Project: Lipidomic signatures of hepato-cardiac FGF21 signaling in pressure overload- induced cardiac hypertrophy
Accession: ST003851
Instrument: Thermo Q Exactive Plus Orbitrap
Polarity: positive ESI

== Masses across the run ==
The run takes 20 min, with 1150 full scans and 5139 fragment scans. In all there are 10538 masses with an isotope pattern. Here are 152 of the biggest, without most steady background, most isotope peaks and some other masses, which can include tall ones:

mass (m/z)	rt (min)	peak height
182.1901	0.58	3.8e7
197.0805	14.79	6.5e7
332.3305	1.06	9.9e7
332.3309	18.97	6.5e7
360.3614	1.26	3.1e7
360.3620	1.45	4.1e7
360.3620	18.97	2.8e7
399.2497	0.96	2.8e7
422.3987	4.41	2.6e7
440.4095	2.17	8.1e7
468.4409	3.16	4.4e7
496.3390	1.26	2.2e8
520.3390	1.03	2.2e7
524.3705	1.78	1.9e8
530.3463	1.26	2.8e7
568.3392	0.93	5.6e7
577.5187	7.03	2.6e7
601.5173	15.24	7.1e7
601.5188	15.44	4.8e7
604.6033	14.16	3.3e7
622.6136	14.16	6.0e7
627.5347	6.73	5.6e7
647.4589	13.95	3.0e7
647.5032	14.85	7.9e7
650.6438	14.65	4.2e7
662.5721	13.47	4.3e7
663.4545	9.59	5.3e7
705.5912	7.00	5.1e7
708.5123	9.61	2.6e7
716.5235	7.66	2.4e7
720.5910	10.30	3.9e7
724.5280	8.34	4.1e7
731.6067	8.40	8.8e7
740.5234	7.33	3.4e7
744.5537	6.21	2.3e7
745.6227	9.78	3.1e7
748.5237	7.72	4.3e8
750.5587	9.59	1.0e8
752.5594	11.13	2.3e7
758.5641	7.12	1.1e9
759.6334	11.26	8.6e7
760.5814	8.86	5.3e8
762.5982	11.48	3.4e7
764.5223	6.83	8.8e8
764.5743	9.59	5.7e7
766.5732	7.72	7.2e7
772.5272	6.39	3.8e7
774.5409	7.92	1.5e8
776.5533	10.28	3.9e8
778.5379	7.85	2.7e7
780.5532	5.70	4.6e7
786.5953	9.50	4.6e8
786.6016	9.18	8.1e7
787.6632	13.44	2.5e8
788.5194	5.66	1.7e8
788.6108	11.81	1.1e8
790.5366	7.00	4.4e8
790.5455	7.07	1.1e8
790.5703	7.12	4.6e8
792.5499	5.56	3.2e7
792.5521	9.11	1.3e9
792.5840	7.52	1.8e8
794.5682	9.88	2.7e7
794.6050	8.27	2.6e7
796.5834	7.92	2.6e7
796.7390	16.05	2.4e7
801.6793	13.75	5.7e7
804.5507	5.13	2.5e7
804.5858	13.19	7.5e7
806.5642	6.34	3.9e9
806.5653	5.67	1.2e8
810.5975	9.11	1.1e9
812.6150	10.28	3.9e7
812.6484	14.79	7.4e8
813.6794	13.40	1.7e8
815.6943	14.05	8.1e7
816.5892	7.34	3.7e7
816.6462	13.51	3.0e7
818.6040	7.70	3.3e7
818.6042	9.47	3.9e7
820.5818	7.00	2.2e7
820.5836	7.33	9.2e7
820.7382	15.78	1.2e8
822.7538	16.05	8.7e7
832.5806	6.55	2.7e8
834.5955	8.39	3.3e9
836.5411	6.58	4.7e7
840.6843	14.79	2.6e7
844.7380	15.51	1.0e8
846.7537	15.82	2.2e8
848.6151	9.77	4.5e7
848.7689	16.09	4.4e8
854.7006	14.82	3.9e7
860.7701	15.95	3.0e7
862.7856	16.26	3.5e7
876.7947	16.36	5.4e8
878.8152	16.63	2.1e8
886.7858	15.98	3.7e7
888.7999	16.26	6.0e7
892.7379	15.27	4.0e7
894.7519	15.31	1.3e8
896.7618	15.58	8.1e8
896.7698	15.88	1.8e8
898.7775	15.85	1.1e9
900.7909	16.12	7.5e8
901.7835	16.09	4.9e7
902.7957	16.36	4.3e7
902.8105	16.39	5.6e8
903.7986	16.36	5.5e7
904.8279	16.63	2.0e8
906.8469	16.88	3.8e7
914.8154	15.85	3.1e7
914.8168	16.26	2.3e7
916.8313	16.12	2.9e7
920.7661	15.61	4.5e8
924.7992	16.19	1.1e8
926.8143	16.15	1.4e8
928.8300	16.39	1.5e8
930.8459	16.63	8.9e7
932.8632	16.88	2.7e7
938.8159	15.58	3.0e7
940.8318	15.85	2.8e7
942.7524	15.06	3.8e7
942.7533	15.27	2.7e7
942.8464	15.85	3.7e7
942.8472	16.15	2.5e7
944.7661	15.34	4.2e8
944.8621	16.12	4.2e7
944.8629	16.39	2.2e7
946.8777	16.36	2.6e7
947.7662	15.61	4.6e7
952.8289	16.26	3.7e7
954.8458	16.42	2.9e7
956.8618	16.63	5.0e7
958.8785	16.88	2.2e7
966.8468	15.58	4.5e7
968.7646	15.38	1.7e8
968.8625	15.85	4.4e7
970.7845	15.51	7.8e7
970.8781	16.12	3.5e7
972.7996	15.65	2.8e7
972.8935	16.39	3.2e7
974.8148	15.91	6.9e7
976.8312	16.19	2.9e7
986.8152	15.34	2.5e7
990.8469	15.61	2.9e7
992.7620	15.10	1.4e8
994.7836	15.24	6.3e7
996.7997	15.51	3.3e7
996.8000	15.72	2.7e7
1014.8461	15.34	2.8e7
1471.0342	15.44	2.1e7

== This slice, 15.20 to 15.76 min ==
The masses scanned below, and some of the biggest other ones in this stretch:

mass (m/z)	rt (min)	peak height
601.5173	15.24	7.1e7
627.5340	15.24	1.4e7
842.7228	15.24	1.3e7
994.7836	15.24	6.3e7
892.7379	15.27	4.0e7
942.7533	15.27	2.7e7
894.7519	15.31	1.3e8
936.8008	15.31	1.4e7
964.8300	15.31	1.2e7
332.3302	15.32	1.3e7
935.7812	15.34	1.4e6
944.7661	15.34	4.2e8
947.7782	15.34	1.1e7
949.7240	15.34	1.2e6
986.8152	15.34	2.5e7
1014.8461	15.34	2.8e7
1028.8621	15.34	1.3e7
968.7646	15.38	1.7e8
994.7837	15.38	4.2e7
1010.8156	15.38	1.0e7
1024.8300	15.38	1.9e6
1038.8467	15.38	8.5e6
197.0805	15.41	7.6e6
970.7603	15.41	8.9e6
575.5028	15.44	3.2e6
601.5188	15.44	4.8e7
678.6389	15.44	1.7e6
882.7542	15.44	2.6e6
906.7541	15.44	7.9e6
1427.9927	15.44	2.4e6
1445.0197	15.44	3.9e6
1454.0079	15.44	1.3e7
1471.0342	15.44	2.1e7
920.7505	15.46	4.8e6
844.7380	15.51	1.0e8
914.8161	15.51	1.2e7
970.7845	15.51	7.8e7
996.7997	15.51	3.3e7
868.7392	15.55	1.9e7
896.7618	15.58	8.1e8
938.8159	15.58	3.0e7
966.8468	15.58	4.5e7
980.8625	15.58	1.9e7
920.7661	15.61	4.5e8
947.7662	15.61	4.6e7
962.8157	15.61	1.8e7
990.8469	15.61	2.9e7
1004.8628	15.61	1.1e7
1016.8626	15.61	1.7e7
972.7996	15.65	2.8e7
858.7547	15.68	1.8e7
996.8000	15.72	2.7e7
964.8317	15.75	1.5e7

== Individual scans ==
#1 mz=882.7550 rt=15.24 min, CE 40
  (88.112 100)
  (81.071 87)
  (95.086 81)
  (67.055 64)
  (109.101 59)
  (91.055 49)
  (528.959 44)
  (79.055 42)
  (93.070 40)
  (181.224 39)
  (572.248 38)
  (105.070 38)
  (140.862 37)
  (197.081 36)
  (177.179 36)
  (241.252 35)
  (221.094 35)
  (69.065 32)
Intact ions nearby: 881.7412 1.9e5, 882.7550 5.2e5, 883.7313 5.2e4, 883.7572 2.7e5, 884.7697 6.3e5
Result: Tentative composition C56H100NO6+.
Peak formulas, by exact mass: 67.055 C5H7+; 79.055 C6H7+; 81.071 C6H9+; 91.055 C7H7+; 93.070 C7H9+; 95.086 C7H11+; 105.070 C8H9+; 109.101 C8H13+; 197.081 C10H13O4+; 241.252 C16H33O+

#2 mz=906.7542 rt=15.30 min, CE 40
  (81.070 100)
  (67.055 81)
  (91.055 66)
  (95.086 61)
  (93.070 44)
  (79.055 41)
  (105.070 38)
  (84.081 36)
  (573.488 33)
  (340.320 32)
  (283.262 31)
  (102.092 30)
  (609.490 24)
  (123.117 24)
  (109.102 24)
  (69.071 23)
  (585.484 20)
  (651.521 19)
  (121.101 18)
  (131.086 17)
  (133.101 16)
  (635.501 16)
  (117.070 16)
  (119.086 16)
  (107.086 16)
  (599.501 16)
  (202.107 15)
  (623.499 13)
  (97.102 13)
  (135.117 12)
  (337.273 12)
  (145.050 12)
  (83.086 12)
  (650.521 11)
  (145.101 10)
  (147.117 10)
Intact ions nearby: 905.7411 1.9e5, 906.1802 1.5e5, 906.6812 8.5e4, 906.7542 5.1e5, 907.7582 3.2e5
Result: Ion formula C58H100NO6+; adduct and structure open.
Peak formulas, by exact mass: 67.055 C5H7+; 69.071 C5H9+; 79.055 C6H7+; 81.070 C6H9+; 83.086 C6H11+; 91.055 C7H7+; 93.070 C7H9+; 95.086 C7H11+; 97.102 C7H13+; 105.070 C8H9+; 107.086 C8H11+; 109.102 C8H13+; 117.070 C9H9+; 119.086 C9H11+; 121.101 C9H13+; 123.117 C9H15+; 131.086 C10H11+; 133.101 C10H13+; 135.117 C10H15+; 145.050 C6H9O4+; 145.101 C11H13+; 147.117 C11H15+; 202.107 C9H16NO4+; 283.262 C18H35O2+; 337.273 C21H37O3+; 340.320 C21H42NO2+; 573.488 C37H65O4+; 609.490 C40H65O4+; 651.521 C42H69NO4+•

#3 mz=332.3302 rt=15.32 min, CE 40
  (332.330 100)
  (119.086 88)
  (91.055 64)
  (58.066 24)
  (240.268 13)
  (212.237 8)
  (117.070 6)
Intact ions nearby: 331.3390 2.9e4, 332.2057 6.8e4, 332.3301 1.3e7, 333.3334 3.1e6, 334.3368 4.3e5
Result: Tentative composition C23H42N+.
Peak formulas, by exact mass: 58.066 C3H8N+; 91.055 C7H7+; 117.070 C9H9+; 119.086 C9H11+; 240.268 C16H34N+; 332.330 C23H42N+ (precursor)

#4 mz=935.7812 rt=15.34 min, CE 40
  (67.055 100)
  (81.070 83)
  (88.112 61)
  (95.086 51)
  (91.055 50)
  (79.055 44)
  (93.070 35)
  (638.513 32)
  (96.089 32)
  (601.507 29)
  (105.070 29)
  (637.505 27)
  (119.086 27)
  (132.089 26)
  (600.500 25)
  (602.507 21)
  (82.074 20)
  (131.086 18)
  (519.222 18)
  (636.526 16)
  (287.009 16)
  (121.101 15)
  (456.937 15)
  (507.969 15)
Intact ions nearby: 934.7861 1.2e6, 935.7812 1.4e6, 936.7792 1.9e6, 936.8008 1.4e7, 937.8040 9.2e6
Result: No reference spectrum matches. No confident formula. Small ions: 131.086 C10H11+, 121.101 C9H13+, 119.086 C9H11+, 105.070 C8H9+, 95.086 C7H11+, 93.070 C7H9+, 91.055 C7H7+, 88.112 C5H14N+, 81.070 C6H9+, 79.055 C6H7+, 67.055 C5H7+.

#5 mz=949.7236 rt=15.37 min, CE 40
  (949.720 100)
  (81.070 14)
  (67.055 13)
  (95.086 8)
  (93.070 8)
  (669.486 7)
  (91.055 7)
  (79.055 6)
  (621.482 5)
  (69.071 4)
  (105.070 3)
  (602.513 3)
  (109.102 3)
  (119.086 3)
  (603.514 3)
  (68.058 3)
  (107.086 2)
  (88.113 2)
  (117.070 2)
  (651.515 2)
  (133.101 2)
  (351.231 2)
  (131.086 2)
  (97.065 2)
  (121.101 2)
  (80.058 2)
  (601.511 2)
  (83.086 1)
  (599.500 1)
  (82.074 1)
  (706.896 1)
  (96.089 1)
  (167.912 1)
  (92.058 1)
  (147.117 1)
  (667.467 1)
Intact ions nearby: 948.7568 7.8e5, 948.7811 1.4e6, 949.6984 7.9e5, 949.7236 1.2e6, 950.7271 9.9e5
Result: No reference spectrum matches. No confident formula. Small ions: 147.117 C11H15+, 133.101 C10H13+, 131.086 C10H11+, 121.101 C9H13+, 119.086 C9H11+, 117.070 C9H9+, 109.102 C8H13+, 107.086 C8H11+, 105.070 C8H9+, 95.086 C7H11+, 93.070 C7H9+, 91.055 C7H7+, 88.113 C5H14N+, 83.086 C6H11+, 81.070 C6H9+, 79.055 C6H7+, 69.071 C5H9+, 67.055 C5H7+.

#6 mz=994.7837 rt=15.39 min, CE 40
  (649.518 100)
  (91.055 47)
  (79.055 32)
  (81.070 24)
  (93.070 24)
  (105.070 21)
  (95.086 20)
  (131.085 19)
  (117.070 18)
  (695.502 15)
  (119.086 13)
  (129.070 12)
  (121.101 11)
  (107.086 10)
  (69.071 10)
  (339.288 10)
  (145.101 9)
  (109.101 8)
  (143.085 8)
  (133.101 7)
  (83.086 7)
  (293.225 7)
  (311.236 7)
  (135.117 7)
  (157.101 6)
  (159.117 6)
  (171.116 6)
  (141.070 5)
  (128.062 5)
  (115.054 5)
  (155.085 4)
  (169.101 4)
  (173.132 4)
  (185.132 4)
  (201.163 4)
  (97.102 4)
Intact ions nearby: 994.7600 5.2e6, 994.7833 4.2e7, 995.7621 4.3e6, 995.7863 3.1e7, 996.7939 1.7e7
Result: [M+NH4]+ of TG 62:13, C65H100O6 (rule-based lipid annotation).
Peak formulas, by exact mass: 69.071 C5H9+; 79.055 C6H7+; 81.070 C6H9+; 83.086 C6H11+; 91.055 C7H7+; 93.070 C7H9+; 95.086 C7H11+; 105.070 C8H9+; 107.086 C8H11+; 109.101 C8H13+; 115.054 C9H7+; 117.070 C9H9+; 119.086 C9H11+; 121.101 C9H13+; 129.070 C10H9+; 131.085 C10H11+; 133.101 C10H13+; 135.117 C10H15+; 141.070 C11H9+; 143.085 C11H11+; 145.101 C11H13+; 155.085 C12H11+; 157.101 C12H13+; 159.117 C12H15+; 169.101 C13H13+; 171.116 C13H15+; 173.132 C13H17+; 185.132 C14H17+; 201.163 C15H21+; 311.236 C22H31O+; 339.288 C21H39O3+; 649.518 C43H69O4+; 695.502 C47H67O4+

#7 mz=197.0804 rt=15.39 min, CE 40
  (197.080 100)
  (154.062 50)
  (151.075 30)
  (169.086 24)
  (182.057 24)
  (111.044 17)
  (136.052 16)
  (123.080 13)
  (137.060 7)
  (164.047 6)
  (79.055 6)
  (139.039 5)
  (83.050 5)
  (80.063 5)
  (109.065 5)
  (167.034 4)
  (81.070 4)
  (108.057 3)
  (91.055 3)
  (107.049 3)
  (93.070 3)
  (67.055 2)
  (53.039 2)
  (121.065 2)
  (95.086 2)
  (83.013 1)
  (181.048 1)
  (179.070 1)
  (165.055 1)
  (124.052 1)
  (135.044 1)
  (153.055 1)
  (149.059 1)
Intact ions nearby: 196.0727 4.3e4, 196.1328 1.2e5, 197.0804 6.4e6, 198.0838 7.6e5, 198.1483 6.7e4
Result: Ion formula C10H13O4+; adduct and structure open.
Peak formulas, by exact mass: 79.055 C6H7+; 81.070 C6H9+; 83.050 C5H7O+; 91.055 C7H7+; 93.070 C7H9+; 107.049 C7H7O+; 109.065 C7H9O+; 111.044 C6H7O2+; 123.080 C8H11O+; 136.052 C8H8O2+•; 137.060 C8H9O2+; 139.039 C7H7O3+; 151.075 C9H11O2+; 154.062 C8H10O3+•; 164.047 C9H8O3+•; 167.034 C8H7O4+; 169.086 C9H13O3+; 182.057 C9H10O4+•; 197.080 C10H13O4+ (precursor)

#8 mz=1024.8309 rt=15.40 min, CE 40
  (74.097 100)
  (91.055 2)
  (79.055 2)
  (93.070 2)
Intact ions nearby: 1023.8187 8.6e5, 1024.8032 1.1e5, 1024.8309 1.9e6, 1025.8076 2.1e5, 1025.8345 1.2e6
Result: Tentative composition C67H110NO6+.

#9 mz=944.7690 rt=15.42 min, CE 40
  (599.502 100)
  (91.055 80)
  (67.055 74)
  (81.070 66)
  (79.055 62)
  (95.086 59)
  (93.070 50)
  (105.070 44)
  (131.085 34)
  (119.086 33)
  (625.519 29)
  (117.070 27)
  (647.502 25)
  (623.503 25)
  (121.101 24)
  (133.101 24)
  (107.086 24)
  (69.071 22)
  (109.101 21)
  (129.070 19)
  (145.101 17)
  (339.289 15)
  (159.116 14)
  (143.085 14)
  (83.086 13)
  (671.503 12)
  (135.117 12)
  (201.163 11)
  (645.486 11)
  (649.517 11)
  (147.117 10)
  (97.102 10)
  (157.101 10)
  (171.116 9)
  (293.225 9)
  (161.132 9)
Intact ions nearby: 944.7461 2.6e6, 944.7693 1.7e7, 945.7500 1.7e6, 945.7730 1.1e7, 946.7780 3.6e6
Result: triacylglycerol; TG 58:10; C61H98O6; [M+NH4]+.
Peak formulas, by exact mass: 67.055 C5H7+; 69.071 C5H9+; 79.055 C6H7+; 81.070 C6H9+; 83.086 C6H11+; 91.055 C7H7+; 93.070 C7H9+; 95.086 C7H11+; 97.102 C7H13+; 105.070 C8H9+; 107.086 C8H11+; 109.101 C8H13+; 117.070 C9H9+; 119.086 C9H11+; 121.101 C9H13+; 129.070 C10H9+; 131.085 C10H11+; 133.101 C10H13+; 135.117 C10H15+; 143.085 C11H11+; 145.101 C11H13+; 147.117 C11H15+; 157.101 C12H13+; 159.116 C12H15+; 161.132 C12H17+; 339.289 C21H39O3+; 599.502 C39H67O4+; 623.503 C41H67O4+; 625.519 C41H69O4+; 645.486 C43H65O4+; 647.502 C43H67O4+; 649.517 C43H69O4+; 671.503 C45H67O4+

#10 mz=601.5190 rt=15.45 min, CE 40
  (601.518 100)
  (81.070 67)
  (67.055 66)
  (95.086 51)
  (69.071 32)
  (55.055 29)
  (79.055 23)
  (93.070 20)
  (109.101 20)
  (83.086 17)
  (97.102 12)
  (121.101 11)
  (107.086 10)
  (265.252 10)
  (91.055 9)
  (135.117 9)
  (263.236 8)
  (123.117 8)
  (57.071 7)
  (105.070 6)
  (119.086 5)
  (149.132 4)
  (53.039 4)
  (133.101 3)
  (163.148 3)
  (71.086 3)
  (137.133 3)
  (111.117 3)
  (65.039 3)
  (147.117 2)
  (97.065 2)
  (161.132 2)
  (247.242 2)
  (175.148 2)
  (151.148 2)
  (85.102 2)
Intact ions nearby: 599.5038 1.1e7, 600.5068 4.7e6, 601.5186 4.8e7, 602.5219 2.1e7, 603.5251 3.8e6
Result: Ion formula C39H69O4+; adduct and structure open.
Peak formulas, by exact mass: 53.039 C4H5+; 55.055 C4H7+; 57.071 C4H9+; 65.039 C5H5+; 67.055 C5H7+; 69.071 C5H9+; 71.086 C5H11+; 79.055 C6H7+; 81.070 C6H9+; 83.086 C6H11+; 91.055 C7H7+; 93.070 C7H9+; 95.086 C7H11+; 97.102 C7H13+; 105.070 C8H9+; 107.086 C8H11+; 109.101 C8H13+; 111.117 C8H15+; 119.086 C9H11+; 121.101 C9H13+; 123.117 C9H15+; 133.101 C10H13+; 135.117 C10H15+; 137.133 C10H17+; 149.132 C11H17+; 163.148 C12H19+; 263.236 C18H31O+; 265.252 C18H33O+; 601.518 C39H69O4+ (precursor)

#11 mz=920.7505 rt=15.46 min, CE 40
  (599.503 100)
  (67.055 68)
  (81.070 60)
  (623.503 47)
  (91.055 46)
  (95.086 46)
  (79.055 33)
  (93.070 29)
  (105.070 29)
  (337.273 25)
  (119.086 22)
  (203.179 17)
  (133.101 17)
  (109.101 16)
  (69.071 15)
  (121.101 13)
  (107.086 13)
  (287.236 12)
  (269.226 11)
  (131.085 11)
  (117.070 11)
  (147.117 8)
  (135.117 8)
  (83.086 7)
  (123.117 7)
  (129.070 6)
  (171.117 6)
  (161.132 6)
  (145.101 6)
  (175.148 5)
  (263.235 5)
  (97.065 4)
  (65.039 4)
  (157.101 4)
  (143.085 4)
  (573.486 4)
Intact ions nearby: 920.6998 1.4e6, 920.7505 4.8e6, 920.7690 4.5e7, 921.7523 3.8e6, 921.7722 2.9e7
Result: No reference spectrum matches. No confident formula. Small ions: 171.117 C13H15+, 147.117 C11H15+, 145.101 C11H13+, 135.117 C10H15+, 133.101 C10H13+, 131.085 C10H11+, 129.070 C10H9+, 123.117 C9H15+, 121.101 C9H13+, 119.086 C9H11+, 117.070 C9H9+, 109.101 C8H13+, 107.086 C8H11+, 105.070 C8H9+, 95.086 C7H11+, 93.070 C7H9+, 91.055 C7H7+, 83.086 C6H11+, 81.070 C6H9+, 79.055 C6H7+, 69.071 C5H9+, 67.055 C5H7+. The spectrum may be mixed.

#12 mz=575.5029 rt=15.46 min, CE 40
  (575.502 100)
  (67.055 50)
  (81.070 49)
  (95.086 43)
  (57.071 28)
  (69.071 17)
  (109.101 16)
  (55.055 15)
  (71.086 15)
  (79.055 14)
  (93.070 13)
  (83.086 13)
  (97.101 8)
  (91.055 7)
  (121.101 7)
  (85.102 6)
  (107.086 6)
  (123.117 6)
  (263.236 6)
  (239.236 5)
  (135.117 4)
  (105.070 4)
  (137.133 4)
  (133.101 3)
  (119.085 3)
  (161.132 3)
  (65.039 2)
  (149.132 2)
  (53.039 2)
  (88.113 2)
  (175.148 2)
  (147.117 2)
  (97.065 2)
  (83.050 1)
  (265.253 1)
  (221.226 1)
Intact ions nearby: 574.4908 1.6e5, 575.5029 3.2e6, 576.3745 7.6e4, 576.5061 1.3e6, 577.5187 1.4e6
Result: Ion formula C37H67O4+; adduct and structure open.
Peak formulas, by exact mass: 55.055 C4H7+; 57.071 C4H9+; 65.039 C5H5+; 67.055 C5H7+; 69.071 C5H9+; 71.086 C5H11+; 79.055 C6H7+; 81.070 C6H9+; 83.086 C6H11+; 85.102 C6H13+; 91.055 C7H7+; 93.070 C7H9+; 95.086 C7H11+; 97.101 C7H13+; 105.070 C8H9+; 107.086 C8H11+; 109.101 C8H13+; 119.085 C9H11+; 121.101 C9H13+; 123.117 C9H15+; 133.101 C10H13+; 135.117 C10H15+; 137.133 C10H17+; 161.132 C12H17+; 239.236 C16H31O+; 263.236 C18H31O+; 575.502 C37H67O4+ (precursor)

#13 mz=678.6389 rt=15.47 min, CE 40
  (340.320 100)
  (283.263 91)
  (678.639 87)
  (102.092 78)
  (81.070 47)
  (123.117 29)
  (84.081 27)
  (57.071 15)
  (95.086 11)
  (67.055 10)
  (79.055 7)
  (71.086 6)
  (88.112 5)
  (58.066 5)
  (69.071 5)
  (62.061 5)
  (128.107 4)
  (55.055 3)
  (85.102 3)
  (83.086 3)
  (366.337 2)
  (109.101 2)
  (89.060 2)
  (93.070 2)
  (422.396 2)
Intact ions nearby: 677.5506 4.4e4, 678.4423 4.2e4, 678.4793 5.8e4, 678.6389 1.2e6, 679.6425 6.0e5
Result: Precursor ion composition C43H84NO4+; no structure assigned.
Peak formulas, by exact mass: 57.071 C4H9+; 67.055 C5H7+; 69.071 C5H9+; 71.086 C5H11+; 79.055 C6H7+; 81.070 C6H9+; 95.086 C7H11+; 123.117 C9H15+; 283.263 C18H35O2+; 340.320 C21H42NO2+; 678.639 C43H84NO4+ (precursor)

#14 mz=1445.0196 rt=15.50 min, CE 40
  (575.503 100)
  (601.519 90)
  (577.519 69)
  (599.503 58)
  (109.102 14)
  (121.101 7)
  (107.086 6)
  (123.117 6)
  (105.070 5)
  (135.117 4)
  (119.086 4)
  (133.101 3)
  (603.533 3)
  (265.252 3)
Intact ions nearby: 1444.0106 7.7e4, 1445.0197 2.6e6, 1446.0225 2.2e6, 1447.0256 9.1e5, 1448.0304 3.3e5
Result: Tentative composition C79H148NO17P2+. Much of the strong signal is not assigned to this ion.

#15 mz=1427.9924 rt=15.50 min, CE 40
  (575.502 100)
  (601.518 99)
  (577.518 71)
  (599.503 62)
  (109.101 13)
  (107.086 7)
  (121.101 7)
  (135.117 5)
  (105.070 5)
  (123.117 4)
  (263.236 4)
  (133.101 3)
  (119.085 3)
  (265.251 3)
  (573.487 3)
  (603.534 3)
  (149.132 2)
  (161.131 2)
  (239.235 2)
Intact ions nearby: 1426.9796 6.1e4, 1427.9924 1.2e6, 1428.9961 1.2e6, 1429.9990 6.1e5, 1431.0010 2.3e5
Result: Ion formula C79H145O17P2+; adduct and structure open. Much of the strong signal is not assigned to this ion.

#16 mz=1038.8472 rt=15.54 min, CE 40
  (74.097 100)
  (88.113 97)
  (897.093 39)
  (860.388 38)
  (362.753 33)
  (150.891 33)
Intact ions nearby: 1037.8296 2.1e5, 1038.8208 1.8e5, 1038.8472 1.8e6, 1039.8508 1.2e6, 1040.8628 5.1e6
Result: Tentative composition C68H112NO6+.

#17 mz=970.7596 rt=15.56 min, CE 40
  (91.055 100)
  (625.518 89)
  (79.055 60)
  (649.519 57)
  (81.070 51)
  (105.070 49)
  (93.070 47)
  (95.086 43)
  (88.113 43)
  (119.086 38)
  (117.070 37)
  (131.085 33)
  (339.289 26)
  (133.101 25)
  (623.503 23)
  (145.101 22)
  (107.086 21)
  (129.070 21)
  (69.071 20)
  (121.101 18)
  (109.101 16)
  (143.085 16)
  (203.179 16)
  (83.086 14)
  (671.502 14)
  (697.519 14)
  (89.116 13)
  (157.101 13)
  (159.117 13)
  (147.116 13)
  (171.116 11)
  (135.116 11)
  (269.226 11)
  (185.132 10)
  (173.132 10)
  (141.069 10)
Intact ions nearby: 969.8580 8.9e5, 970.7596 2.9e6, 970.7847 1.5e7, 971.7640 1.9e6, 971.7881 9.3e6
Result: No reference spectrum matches. No confident formula. Small ions: 159.117 C12H15+, 157.101 C12H13+, 147.116 C11H15+, 145.101 C11H13+, 143.085 C11H11+, 141.069 C11H9+, 135.116 C10H15+, 133.101 C10H13+, 131.085 C10H11+, 129.070 C10H9+, 121.101 C9H13+, 119.086 C9H11+, 117.070 C9H9+, 109.101 C8H13+, 107.086 C8H11+, 105.070 C8H9+, 95.086 C7H11+, 93.070 C7H9+, 91.055 C7H7+, 88.113 C5H14N+, 83.086 C6H11+, 81.070 C6H9+, 79.055 C6H7+, 69.071 C5H9+. The spectrum may be mixed.

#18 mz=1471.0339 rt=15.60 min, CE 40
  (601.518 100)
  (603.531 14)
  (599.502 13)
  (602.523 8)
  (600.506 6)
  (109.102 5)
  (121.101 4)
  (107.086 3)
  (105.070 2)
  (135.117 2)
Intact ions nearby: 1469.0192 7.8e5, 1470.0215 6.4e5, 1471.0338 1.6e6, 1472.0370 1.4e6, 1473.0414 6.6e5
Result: Ion formula C81H150NO17P2+; adduct and structure open. Much of the strong signal is not assigned to this ion.

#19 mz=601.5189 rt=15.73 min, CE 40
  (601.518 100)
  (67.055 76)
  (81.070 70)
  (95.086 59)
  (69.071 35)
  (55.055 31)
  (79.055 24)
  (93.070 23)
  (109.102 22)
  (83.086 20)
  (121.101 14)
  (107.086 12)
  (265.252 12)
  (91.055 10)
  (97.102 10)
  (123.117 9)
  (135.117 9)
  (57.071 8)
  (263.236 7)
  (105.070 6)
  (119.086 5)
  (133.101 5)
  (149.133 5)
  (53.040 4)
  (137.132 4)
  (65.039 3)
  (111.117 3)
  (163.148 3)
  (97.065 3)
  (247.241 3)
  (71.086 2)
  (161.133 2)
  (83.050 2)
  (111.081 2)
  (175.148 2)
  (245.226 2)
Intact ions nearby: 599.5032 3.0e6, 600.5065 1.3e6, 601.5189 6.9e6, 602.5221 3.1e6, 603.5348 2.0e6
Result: Ion formula C39H69O4+; adduct and structure open.
Peak formulas, by exact mass: 53.040 C4H5+; 55.055 C4H7+; 57.071 C4H9+; 65.039 C5H5+; 67.055 C5H7+; 69.071 C5H9+; 79.055 C6H7+; 81.070 C6H9+; 83.086 C6H11+; 91.055 C7H7+; 93.070 C7H9+; 95.086 C7H11+; 97.102 C7H13+; 105.070 C8H9+; 107.086 C8H11+; 109.102 C8H13+; 111.117 C8H15+; 119.086 C9H11+; 121.101 C9H13+; 123.117 C9H15+; 133.101 C10H13+; 135.117 C10H15+; 137.132 C10H17+; 149.133 C11H17+; 263.236 C18H31O+; 265.252 C18H33O+; 601.518 C39H69O4+ (precursor)

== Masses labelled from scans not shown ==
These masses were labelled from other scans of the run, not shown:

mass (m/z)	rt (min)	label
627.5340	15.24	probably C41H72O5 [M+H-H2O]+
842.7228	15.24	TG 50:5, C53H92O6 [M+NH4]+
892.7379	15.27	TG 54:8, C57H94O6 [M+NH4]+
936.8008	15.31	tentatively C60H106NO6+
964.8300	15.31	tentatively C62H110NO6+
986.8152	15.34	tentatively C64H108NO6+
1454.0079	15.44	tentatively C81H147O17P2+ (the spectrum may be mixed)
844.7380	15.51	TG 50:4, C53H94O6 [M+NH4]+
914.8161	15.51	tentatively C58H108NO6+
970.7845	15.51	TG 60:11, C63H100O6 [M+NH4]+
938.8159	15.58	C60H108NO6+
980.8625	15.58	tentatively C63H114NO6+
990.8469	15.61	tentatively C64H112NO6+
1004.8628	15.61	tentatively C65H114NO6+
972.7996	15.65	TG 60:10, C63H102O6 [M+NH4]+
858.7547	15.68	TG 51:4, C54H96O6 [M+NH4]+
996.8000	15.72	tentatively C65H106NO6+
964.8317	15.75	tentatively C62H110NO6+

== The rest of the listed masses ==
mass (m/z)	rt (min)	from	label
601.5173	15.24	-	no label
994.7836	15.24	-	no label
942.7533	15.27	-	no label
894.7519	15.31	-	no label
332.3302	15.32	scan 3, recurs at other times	tentatively C23H42N+ (perhaps background, or a peak's tail)
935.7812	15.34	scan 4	no label
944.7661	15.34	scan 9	TG 58:10, C61H98O6 [M+NH4]+
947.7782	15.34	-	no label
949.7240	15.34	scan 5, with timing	probably [M+Na]+ of the molecule that gives 944.7661 (TG 58:10)
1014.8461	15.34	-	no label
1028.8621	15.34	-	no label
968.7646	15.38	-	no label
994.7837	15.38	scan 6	TG 62:13, C65H100O6 [M+NH4]+
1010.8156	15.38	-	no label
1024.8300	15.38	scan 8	tentatively C67H110NO6+
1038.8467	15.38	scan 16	tentatively C68H112NO6+
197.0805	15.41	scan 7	C10H13O4+
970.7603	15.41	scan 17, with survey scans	probably an isotope peak of 968.7646
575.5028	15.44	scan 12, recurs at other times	C37H67O4+ (perhaps background, or a peak's tail)
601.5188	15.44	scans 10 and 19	C39H69O4+
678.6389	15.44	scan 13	C43H84NO4+
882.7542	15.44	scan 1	tentatively C56H100NO6+
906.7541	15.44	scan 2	C58H100NO6+
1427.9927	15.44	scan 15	probably C79H145O17P2+ (the spectrum may be mixed)
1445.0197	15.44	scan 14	tentatively C79H148NO17P2+ (the spectrum may be mixed)
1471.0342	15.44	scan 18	probably C81H150NO17P2+ (the spectrum may be mixed)
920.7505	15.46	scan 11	no label
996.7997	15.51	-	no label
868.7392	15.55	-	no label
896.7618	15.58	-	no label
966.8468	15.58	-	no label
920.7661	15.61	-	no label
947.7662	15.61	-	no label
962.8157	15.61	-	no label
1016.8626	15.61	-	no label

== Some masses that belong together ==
- At 15.34 min, 2 masses probably come from one molecule, TG 58:10 (C61H98O6): 944.7661 [M+NH4]+ and 949.7240 [M+Na]+.